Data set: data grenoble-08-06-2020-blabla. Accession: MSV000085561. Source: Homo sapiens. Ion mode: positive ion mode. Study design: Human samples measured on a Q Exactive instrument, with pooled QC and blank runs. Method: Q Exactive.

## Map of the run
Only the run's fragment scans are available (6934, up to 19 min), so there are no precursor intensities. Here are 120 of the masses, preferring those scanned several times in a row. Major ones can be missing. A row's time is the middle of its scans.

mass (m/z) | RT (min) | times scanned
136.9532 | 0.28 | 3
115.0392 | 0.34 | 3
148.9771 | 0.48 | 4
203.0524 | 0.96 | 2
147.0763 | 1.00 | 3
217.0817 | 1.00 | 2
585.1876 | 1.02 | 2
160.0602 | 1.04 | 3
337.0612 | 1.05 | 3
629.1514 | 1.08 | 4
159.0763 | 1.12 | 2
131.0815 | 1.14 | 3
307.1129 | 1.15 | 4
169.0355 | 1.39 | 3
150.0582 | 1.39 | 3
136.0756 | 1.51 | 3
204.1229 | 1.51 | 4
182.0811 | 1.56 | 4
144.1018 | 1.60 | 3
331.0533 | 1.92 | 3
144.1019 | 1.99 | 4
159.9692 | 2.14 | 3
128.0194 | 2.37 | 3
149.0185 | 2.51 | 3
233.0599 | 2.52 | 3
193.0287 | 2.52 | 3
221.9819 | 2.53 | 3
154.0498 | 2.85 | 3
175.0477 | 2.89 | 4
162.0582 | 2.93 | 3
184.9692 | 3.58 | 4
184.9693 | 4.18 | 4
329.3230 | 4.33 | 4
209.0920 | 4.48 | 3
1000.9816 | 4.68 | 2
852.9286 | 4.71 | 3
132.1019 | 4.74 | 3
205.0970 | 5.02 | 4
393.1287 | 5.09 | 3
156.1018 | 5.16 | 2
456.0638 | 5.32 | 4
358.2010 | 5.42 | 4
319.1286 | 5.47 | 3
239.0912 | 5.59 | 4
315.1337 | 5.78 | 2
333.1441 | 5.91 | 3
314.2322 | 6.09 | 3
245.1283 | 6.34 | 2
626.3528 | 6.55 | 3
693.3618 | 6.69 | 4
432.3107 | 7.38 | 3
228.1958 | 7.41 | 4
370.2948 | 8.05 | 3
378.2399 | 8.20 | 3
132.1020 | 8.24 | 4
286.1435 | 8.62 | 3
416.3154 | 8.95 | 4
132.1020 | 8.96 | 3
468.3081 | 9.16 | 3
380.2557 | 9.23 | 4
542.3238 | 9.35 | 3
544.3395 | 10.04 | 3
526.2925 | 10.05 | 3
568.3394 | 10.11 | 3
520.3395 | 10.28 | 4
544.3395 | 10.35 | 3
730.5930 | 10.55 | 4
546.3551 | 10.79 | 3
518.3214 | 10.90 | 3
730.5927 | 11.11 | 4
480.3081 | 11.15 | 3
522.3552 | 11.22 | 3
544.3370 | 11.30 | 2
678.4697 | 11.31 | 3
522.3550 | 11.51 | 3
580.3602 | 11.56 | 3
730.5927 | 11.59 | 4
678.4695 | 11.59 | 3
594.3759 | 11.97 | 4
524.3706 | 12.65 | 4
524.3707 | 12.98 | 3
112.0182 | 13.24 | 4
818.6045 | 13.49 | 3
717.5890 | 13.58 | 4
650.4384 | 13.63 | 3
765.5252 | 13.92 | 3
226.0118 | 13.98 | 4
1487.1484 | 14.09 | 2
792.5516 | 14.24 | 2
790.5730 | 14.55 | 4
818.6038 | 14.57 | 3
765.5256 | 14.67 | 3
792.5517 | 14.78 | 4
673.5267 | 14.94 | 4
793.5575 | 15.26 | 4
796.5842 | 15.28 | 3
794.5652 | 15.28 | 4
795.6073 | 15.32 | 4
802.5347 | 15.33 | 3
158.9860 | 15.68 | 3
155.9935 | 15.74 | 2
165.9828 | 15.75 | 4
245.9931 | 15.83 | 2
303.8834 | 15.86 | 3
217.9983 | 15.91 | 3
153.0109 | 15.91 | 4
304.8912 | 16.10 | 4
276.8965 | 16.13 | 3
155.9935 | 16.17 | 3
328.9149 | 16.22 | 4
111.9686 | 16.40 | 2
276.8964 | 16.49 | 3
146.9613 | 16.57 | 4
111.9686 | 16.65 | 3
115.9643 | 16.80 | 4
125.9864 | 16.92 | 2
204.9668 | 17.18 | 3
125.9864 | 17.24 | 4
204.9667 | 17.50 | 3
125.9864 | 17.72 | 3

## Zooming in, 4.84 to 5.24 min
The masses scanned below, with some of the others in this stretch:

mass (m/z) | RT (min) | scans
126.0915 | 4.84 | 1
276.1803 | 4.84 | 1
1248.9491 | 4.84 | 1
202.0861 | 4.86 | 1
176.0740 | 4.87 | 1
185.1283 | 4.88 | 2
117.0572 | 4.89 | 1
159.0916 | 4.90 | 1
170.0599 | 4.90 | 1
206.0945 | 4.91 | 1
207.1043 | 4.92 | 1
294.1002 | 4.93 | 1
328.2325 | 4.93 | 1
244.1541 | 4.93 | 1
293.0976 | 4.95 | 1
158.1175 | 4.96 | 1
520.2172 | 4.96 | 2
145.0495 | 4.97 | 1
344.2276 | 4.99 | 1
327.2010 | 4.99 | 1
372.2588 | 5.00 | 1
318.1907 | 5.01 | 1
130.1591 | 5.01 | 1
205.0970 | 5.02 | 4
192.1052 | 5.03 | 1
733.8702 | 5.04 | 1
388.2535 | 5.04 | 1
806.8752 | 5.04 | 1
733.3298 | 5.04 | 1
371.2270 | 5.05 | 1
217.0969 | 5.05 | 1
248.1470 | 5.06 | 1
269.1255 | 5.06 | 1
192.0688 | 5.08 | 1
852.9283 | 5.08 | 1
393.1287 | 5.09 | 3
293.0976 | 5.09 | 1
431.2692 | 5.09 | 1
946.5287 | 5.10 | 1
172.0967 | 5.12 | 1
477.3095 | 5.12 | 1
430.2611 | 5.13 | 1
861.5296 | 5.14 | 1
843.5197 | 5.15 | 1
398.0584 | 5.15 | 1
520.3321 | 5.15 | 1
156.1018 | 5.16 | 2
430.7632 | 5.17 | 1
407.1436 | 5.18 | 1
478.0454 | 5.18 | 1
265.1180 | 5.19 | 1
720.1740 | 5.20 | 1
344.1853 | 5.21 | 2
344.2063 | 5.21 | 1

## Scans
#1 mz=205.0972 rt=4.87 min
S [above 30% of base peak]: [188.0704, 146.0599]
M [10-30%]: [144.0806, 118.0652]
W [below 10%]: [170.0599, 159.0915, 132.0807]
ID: The ion is C11H13N2O2+. Class: Indoles and derivatives.
Annotated peaks:
- 118.0652 C8H8N+
- 132.0807 C9H10N+
- 144.0806 C10H10N+
- 146.0599 C9H8NO+
- 159.0915 C10H11N2+
- 170.0599 C11H8NO+
- 188.0704 C11H10NO2+

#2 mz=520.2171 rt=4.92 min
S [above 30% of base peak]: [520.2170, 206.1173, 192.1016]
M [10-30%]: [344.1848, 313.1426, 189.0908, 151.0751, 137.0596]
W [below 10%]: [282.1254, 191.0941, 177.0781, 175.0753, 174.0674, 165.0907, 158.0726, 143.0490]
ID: Ion C26H34NO10+, likely [M+H]+ of C26H33NO10; structure open. Class: Isoquinolines and derivatives.
Annotated peaks:
- 137.0596 C8H9O2+
- 143.0490 C10H7O+
- 151.0751 C9H11O2+
- 165.0907 C10H13O2+
- 175.0753 C11H11O2+
- 189.0908 C12H13O2+
- 192.1016 C11H14NO2+
- 206.1173 C12H16NO2+
- 344.1848 C17H28O7+•
- 520.2170 C26H34NO10+ precursor

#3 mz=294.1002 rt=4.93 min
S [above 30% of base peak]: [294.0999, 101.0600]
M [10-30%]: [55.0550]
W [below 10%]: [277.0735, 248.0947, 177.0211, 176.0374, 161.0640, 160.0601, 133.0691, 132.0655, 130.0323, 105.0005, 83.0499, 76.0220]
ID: The ion is C11H20NO6S+. Class: Carboxylic acids and derivatives.
Annotated peaks:
- 55.0550 C4H7+
- 76.0220 C2H6NS+
- 83.0499 C5H7O+
- 101.0600 C5H9O2+
- 105.0005 C3H5O2S+
- 130.0323 C5H8NOS+
- 132.0655 C5H10NO3+
- 133.0691 C6H13OS+
- 160.0601 C6H10NO4+
- 161.0640 C7H13O2S+
- 176.0374 C6H10NO3S+
- 294.0999 C11H20NO6S+ precursor

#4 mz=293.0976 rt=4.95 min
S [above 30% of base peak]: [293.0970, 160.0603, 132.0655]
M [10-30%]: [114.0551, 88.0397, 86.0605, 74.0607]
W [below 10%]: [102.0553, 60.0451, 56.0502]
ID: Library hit: EDTA; C10H16N2O8; [M+H]+; OC(=O)CN(CCN(CC(=O)O)CC(=O)O)CC(=O)O. Class: Organic acids and derivatives / Carboxylic acids and derivatives.
Annotated peaks:
- 56.0502 C3H6N+
- 60.0451 C2H6NO+
- 74.0607 C3H8NO+
- 86.0605 C4H8NO+
- 88.0397 C3H6NO2+
- 102.0553 C4H8NO2+
- 114.0551 C5H8NO2+
- 132.0655 C5H10NO3+
- 160.0603 C6H10NO4+
- 293.0970 C10H17N2O8+ precursor

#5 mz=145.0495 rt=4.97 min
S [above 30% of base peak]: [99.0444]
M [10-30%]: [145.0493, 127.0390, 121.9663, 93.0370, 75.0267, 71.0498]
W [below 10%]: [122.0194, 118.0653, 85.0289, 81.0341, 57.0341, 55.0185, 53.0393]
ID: The ion is C6H9O4+.
Annotated peaks:
- 53.0393 C4H5+
- 55.0185 C3H3O+
- 57.0341 C3H5O+
- 71.0498 C4H7O+
- 81.0341 C5H5O+
- 85.0289 C4H5O2+
- 99.0444 C5H7O2+
- 127.0390 C6H7O3+
- 145.0493 C6H9O4+ precursor

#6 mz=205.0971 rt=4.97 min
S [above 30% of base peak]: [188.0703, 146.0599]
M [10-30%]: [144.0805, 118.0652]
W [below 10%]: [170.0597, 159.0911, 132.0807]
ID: The ion is C11H13N2O2+. Class: Indoles and derivatives.
Annotated peaks:
- 118.0652 C8H8N+
- 132.0807 C9H10N+
- 144.0805 C10H10N+
- 146.0599 C9H8NO+
- 170.0597 C11H8NO+
- 188.0703 C11H10NO2+

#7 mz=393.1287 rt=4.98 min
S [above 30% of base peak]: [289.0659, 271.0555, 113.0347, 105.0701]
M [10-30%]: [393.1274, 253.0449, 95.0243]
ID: Ion C18H21N2O8+, likely [M+H]+ of C18H20N2O8; structure open.
Possible structures for C18H20N2O8 [M+H]+ (probability):
- CC(c1ccccc1)n1cncc1C(=O)OC1OC(C(=O)O)C(O)C(O)C1O (in silico) 0.15
- not listed 0.85
Annotated peaks:
- 95.0243 C4H3N2O+
- 105.0701 C8H9+
- 113.0347 C4H5N2O2+
- 393.1274 C18H21N2O8+ precursor

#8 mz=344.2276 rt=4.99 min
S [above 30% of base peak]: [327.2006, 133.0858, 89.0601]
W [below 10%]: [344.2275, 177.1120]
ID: C14H30O8, seen as [M+NH4]+; assigned to heptaethylene glycol, OCCOCCOCCOCCOCCOCCOCCO. Class: Organooxygen compounds.
Possible structures for C14H30O8 [M+NH4]+ (probability):
- heptaethylene glycol, OCCOCCOCCOCCOCCOCCOCCO 0.95
- not listed 0.05
Annotated peaks:
- 89.0601 C4H9O2+
- 133.0858 C6H13O3+
- 177.1120 C8H17O4+
- 344.2275 C14H34NO8+ precursor

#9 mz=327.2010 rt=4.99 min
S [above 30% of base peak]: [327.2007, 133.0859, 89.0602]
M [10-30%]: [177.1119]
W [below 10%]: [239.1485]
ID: Appears at about the same time as scan 8, and together they fit one molecule, C14H30O8, as [M+NH4]+ there and [M+H]+ here. That would make the ion C14H31O8+.
Annotated peaks:
- 89.0602 C4H9O2+
- 133.0859 C6H13O3+
- 177.1119 C8H17O4+
- 327.2007 C14H31O8+ precursor

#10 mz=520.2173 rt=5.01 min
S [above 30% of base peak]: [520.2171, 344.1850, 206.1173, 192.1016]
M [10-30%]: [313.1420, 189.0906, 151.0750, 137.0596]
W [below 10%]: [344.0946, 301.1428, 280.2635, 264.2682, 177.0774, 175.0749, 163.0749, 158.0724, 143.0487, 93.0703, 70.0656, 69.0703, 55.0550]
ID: Ion C26H34NO10+, likely [M+H]+ of C26H33NO10; structure open. Class: Isoquinolines and derivatives.
Annotated peaks:
- 55.0550 C4H7+
- 69.0703 C5H9+
- 70.0656 C4H8N+
- 93.0703 C7H9+
- 137.0596 C8H9O2+
- 143.0487 C10H7O+
- 151.0750 C9H11O2+
- 163.0749 C10H11O2+
- 175.0749 C11H11O2+
- 189.0906 C12H13O2+
- 192.1016 C11H14NO2+
- 206.1173 C12H16NO2+
- 344.1850 C17H28O7+•
- 520.2171 C26H34NO10+ precursor

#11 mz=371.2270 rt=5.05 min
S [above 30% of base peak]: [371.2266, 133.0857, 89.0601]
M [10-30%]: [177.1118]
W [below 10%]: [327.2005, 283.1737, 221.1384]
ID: C16H34O9, seen as [M+H]+; assigned to Octaethylene glycol, OCCOCCOCCOCCOCCOCCOCCOCCO. Class: Organooxygen compounds.
Possible structures for C16H34O9 [M+H]+ (probability):
- Octaethylene glycol, OCCOCCOCCOCCOCCOCCOCCOCCO 0.92
- not listed 0.08
Annotated peaks:
- 89.0601 C4H9O2+
- 133.0857 C6H13O3+
- 177.1118 C8H17O4+
- 221.1384 C10H21O5+
- 371.2266 C16H35O9+ precursor

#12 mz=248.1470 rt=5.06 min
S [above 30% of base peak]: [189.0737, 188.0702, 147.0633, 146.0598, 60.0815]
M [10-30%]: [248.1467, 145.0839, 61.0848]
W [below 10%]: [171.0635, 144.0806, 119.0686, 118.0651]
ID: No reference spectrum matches. No confident formula. Mass differences fit C3H9N to 189.0737. By mass alone: 118.0651 C8H8N+, 60.0815 C3H10N+.

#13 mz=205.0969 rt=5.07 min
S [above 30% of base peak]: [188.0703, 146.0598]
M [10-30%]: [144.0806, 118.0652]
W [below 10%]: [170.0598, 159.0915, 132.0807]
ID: The ion is C11H13N2O2+. Class: Indoles and derivatives.
Annotated peaks:
- 118.0652 C8H8N+
- 132.0807 C9H10N+
- 144.0806 C10H10N+
- 146.0598 C9H8NO+
- 159.0915 C10H11N2+
- 170.0598 C11H8NO+
- 188.0703 C11H10NO2+

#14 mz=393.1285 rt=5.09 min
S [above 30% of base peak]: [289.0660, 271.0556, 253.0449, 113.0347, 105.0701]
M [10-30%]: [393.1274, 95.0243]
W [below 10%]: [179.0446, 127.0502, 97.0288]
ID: Ion C18H21N2O8+, likely [M+H]+ of C18H20N2O8; structure open.
Possible structures for C18H20N2O8 [M+H]+ (probability):
- CC(c1ccccc1)n1cncc1C(=O)OC1OC(C(=O)O)C(O)C(O)C1O (in silico) 0.15
- not listed 0.85
Annotated peaks:
- 95.0243 C4H3N2O+
- 105.0701 C8H9+
- 113.0347 C4H5N2O2+
- 127.0502 C5H7N2O2+
- 393.1274 C18H21N2O8+ precursor

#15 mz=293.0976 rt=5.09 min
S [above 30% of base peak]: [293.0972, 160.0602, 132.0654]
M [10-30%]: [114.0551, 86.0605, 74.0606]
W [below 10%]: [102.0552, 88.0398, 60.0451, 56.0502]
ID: Level 2: EDTA | C10H16N2O8 | [M+H]+ | O=C(O)CN(CCN(CC(=O)O)CC(=O)O)CC(=O)O. Belongs to Carboxylic acids and derivatives.
Annotated peaks:
- 56.0502 C3H6N+
- 60.0451 C2H6NO+
- 74.0606 C3H8NO+
- 86.0605 C4H8NO+
- 88.0398 C3H6NO2+
- 102.0552 C4H8NO2+
- 114.0551 C5H8NO2+
- 132.0654 C5H10NO3+
- 160.0602 C6H10NO4+
- 293.0972 C10H17N2O8+ precursor

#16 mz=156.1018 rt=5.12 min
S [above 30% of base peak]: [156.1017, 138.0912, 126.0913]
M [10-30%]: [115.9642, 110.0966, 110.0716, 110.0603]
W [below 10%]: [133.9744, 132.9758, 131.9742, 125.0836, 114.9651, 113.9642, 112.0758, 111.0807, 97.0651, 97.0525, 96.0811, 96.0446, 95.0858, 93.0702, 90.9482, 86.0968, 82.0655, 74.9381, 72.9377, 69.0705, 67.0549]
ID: Ion C8H14NO2+, likely [M+H]+ of C8H13NO2; structure open.
Annotated peaks:
- 67.0549 C5H7+
- 69.0705 C5H9+
- 82.0655 C5H8N+
- 86.0968 C5H12N+
- 93.0702 C7H9+
- 95.0858 C7H11+
- 96.0446 C5H6NO+
- 96.0811 C6H10N+
- 97.0651 C6H9O+
- 110.0603 C6H8NO+
- 110.0966 C7H12N+
- 111.0807 C7H11O+
- 126.0913 C7H12NO+
- 138.0912 C8H12NO+
- 156.1017 C8H14NO2+ precursor

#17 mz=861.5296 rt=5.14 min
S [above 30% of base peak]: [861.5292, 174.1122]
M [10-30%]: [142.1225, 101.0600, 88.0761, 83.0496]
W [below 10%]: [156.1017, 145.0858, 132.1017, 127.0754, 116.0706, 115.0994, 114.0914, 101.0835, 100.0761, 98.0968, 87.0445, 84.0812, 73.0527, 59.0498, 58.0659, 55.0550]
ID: Ion C43H77N2O15+, likely [M+H]+ of C43H76N2O15; structure open.
Possible structures for C43H76N2O15 [M+H]+ (probability):
- COC(C(O)CC(=O)O)C(OC1OC(C)C(OC2CC(C)(O)C(O)C(C)O2)C(N(C)C)C1O)C(CC=O)CC(C)C(C=CC=CCC(C)O)OC1CCC(N(C)C)C(C)O1 (in silico) 0.10
- COC1C(O)CC(=O)OC(C)CC=CC=CC(OC2CCC(N(C)C)C(C)O2)C(C)CC(C(O)CO)C1OC1OC(C)C(OC2CC(C)(O)C(O)C(C)O2)C(N(C)C)C1O (in silico) 0.03
- not listed 0.87
Annotated peaks:
- 55.0550 C4H7+
- 58.0659 C3H8N+
- 59.0498 C3H7O+
- 83.0496 C5H7O+
- 84.0812 C5H10N+
- 87.0445 C4H7O2+
- 88.0761 C4H10NO+
- 98.0968 C6H12N+
- 100.0761 C5H10NO+
- 101.0600 C5H9O2+
- 114.0914 C6H12NO+
- 116.0706 C5H10NO2+
- 127.0754 C7H11O2+
- 132.1017 C6H14NO2+
- 142.1225 C8H16NO+
- 145.0858 C7H13O3+
- 156.1017 C8H14NO2+
- 174.1122 C8H16NO3+
- 861.5292 C43H77N2O15+ precursor

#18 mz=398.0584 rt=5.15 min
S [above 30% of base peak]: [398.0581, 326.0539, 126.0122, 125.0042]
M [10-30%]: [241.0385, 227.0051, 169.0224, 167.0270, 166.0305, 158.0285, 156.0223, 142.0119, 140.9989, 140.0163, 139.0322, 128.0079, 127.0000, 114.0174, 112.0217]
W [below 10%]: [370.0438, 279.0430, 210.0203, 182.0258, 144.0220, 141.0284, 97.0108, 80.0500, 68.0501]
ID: Ion C14H16N5O5S2+, likely [M+H]+ of C14H15N5O5S2; structure open. Class: Lactams.
Annotated peaks:
- 68.0501 C4H6N+
- 80.0500 C5H6N+
- 97.0108 C5H5S+
- 112.0217 C5H6NS+
- 125.0042 C4H3N3S+•
- 126.0122 C4H4N3S+
- 139.0322 C6H7N2S+
- 140.0163 C6H6NOS+
- 140.9989 C4H3N3OS+•
- 156.0223 C5H6N3OS+
- 167.0270 C7H7N2OS+
- 210.0203 C7H6N4O2S+•
- 227.0051 C6H11O5S2+
- 279.0430 C10H9N5O3S+•
- 398.0581 C14H16N5O5S2+ precursor

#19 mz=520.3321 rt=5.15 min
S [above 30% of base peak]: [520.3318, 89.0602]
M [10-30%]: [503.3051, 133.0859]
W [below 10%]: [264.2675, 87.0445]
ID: [M+NH4]+ of C22H46O12; best candidate, uncertain: undecaethylene glycol, OCCOCCOCCOCCOCCOCCOCCOCCOCCOCCOCCO. Class: Organooxygen compounds.
Possible structures for C22H46O12 [M+NH4]+ (probability):
- undecaethylene glycol, OCCOCCOCCOCCOCCOCCOCCOCCOCCOCCOCCO 0.58
- not listed 0.42
Annotated peaks:
- 87.0445 C4H7O2+
- 89.0602 C4H9O2+
- 133.0859 C6H13O3+
- 520.3318 C22H50NO12+ precursor

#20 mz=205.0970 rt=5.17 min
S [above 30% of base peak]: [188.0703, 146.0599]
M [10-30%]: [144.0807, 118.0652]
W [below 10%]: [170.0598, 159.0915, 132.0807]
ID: The ion is C11H13N2O2+. Class: Indoles and derivatives.
Annotated peaks:
- 118.0652 C8H8N+
- 132.0807 C9H10N+
- 144.0807 C10H10N+
- 146.0599 C9H8NO+
- 159.0915 C10H11N2+
- 170.0598 C11H8NO+
- 188.0703 C11H10NO2+

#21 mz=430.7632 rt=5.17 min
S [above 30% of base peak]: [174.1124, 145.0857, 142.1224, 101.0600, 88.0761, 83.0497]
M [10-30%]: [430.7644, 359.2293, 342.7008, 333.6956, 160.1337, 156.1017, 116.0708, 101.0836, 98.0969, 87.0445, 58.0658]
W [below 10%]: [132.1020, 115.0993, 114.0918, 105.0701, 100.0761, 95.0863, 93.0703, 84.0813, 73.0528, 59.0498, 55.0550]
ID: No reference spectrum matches. No confident formula. By mass alone: 160.1337 C8H18NO2+, 132.1020 C6H14NO2+, 116.0708 C5H10NO2+, 114.0918 C6H12NO+, 105.0701 C8H9+, 101.0600 C5H9O2+, 100.0761 C5H10NO+, 98.0969 C6H12N+, 95.0863 C7H11+, 93.0703 C7H9+, 88.0761 C4H10NO+, 87.0445 C4H7O2+, 84.0813 C5H10N+, 83.0497 C5H7O+, 59.0498 C3H7O+, 58.0658 C3H8N+.

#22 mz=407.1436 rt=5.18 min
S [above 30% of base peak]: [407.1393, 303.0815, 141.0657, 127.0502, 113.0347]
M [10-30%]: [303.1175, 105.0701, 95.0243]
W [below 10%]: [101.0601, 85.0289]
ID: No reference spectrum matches. Candidate ion formulas, none certain: C18H18F3N6O2+ 0.24; C13H24N6O7P+ 0.11; C18H20N6NaO4+ 0.08. By mass alone: 141.0657 C6H9N2O2+, 127.0502 C5H7N2O2+, 113.0347 C4H5N2O2+, 105.0701 C8H9+, 95.0243 C4H3N2O+, 85.0289 C4H5O2+.

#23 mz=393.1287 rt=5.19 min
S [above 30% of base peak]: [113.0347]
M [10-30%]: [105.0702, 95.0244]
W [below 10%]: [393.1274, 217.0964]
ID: Ion C18H21N2O8+, likely [M+H]+ of C18H20N2O8; structure open.
Possible structures for C18H20N2O8 [M+H]+ (probability):
- CC(c1ccccc1)n1cncc1C(=O)OC1OC(C(=O)O)C(O)C(O)C1O (in silico) 0.15
- not listed 0.85
Annotated peaks:
- 95.0244 C4H3N2O+
- 105.0702 C8H9+
- 113.0347 C4H5N2O2+
- 393.1274 C18H21N2O8+ precursor

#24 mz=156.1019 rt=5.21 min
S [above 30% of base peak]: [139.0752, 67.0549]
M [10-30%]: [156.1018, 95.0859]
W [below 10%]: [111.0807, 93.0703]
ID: The ion is C8H14NO2+.
Annotated peaks:
- 67.0549 C5H7+
- 93.0703 C7H9+
- 95.0859 C7H11+
- 111.0807 C7H11O+
- 139.0752 C8H11O2+
- 156.1018 C8H14NO2+ precursor

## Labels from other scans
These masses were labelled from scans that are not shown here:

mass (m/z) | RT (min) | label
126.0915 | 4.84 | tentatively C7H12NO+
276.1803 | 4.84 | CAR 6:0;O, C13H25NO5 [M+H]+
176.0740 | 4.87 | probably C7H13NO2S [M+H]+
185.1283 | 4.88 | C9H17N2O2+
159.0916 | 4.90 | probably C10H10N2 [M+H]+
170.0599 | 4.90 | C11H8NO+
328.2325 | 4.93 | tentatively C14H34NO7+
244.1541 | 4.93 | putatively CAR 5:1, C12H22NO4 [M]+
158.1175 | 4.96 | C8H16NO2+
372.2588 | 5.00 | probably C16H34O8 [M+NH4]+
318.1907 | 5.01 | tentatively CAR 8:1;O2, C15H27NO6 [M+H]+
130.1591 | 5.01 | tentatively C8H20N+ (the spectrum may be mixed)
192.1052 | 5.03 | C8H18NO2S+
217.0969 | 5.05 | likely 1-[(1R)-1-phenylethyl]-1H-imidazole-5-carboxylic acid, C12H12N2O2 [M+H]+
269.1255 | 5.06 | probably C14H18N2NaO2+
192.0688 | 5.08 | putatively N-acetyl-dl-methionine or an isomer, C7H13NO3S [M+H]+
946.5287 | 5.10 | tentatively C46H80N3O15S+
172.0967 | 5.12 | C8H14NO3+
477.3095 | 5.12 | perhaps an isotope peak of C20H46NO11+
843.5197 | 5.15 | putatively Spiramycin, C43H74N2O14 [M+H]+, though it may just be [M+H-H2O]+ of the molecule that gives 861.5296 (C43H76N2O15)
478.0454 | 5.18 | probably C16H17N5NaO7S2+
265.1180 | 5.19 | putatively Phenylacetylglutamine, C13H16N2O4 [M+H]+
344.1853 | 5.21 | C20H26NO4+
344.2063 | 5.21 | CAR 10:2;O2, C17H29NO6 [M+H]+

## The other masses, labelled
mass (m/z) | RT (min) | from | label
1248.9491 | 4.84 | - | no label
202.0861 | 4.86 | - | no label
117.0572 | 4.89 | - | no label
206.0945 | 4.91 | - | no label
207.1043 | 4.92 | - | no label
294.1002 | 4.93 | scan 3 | C11H20NO6S+
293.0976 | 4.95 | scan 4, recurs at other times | putatively EDTA, C10H16N2O8 [M+H]+, usually a lab contaminant (perhaps background, or a peak's tail)
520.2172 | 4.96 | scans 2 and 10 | probably C26H33NO10 [M+H]+
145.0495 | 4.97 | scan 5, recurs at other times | C6H9O4+ (perhaps background, or a peak's tail)
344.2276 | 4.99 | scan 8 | heptaethylene glycol, C14H30O8 [M+NH4]+, usually a lab contaminant
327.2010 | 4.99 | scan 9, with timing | probably [M+H]+ of the molecule that gives 344.2276 (heptaethylene glycol), usually a lab contaminant
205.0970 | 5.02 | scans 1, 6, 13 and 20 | C11H13N2O2+
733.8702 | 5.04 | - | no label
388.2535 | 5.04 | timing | probably [M+NH4]+ of the molecule that gives 371.2270 (Octaethylene glycol), usually a lab contaminant
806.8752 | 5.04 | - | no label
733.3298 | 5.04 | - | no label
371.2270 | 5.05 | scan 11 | Octaethylene glycol, C16H34O9 [M+H]+, usually a lab contaminant
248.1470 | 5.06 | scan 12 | no label
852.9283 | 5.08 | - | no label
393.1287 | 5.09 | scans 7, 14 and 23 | probably C18H20N2O8 [M+H]+
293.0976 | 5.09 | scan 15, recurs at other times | putatively EDTA, C10H16N2O8 [M+H]+, usually a lab contaminant (perhaps background, or a peak's tail)
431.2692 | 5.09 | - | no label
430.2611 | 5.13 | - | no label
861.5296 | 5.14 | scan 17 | probably C43H76N2O15 [M+H]+
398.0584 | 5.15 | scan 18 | probably C14H15N5O5S2 [M+H]+
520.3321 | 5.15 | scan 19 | tentatively undecaethylene glycol, C22H46O12 [M+NH4]+, usually a lab contaminant
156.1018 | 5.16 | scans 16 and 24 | probably C8H13NO2 [M+H]+
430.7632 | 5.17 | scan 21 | no label
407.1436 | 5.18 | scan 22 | no label
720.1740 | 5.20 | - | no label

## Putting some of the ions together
- At 4.99 min, 2 masses probably come from one molecule, heptaethylene glycol (C14H30O8), usually a lab contaminant: 344.2276 [M+NH4]+ and 327.2010 [M+H]+.
- At 5.05 min, 2 masses probably come from one molecule, Octaethylene glycol (C16H34O9), usually a lab contaminant: 371.2270 [M+H]+ and 388.2535 [M+NH4]+.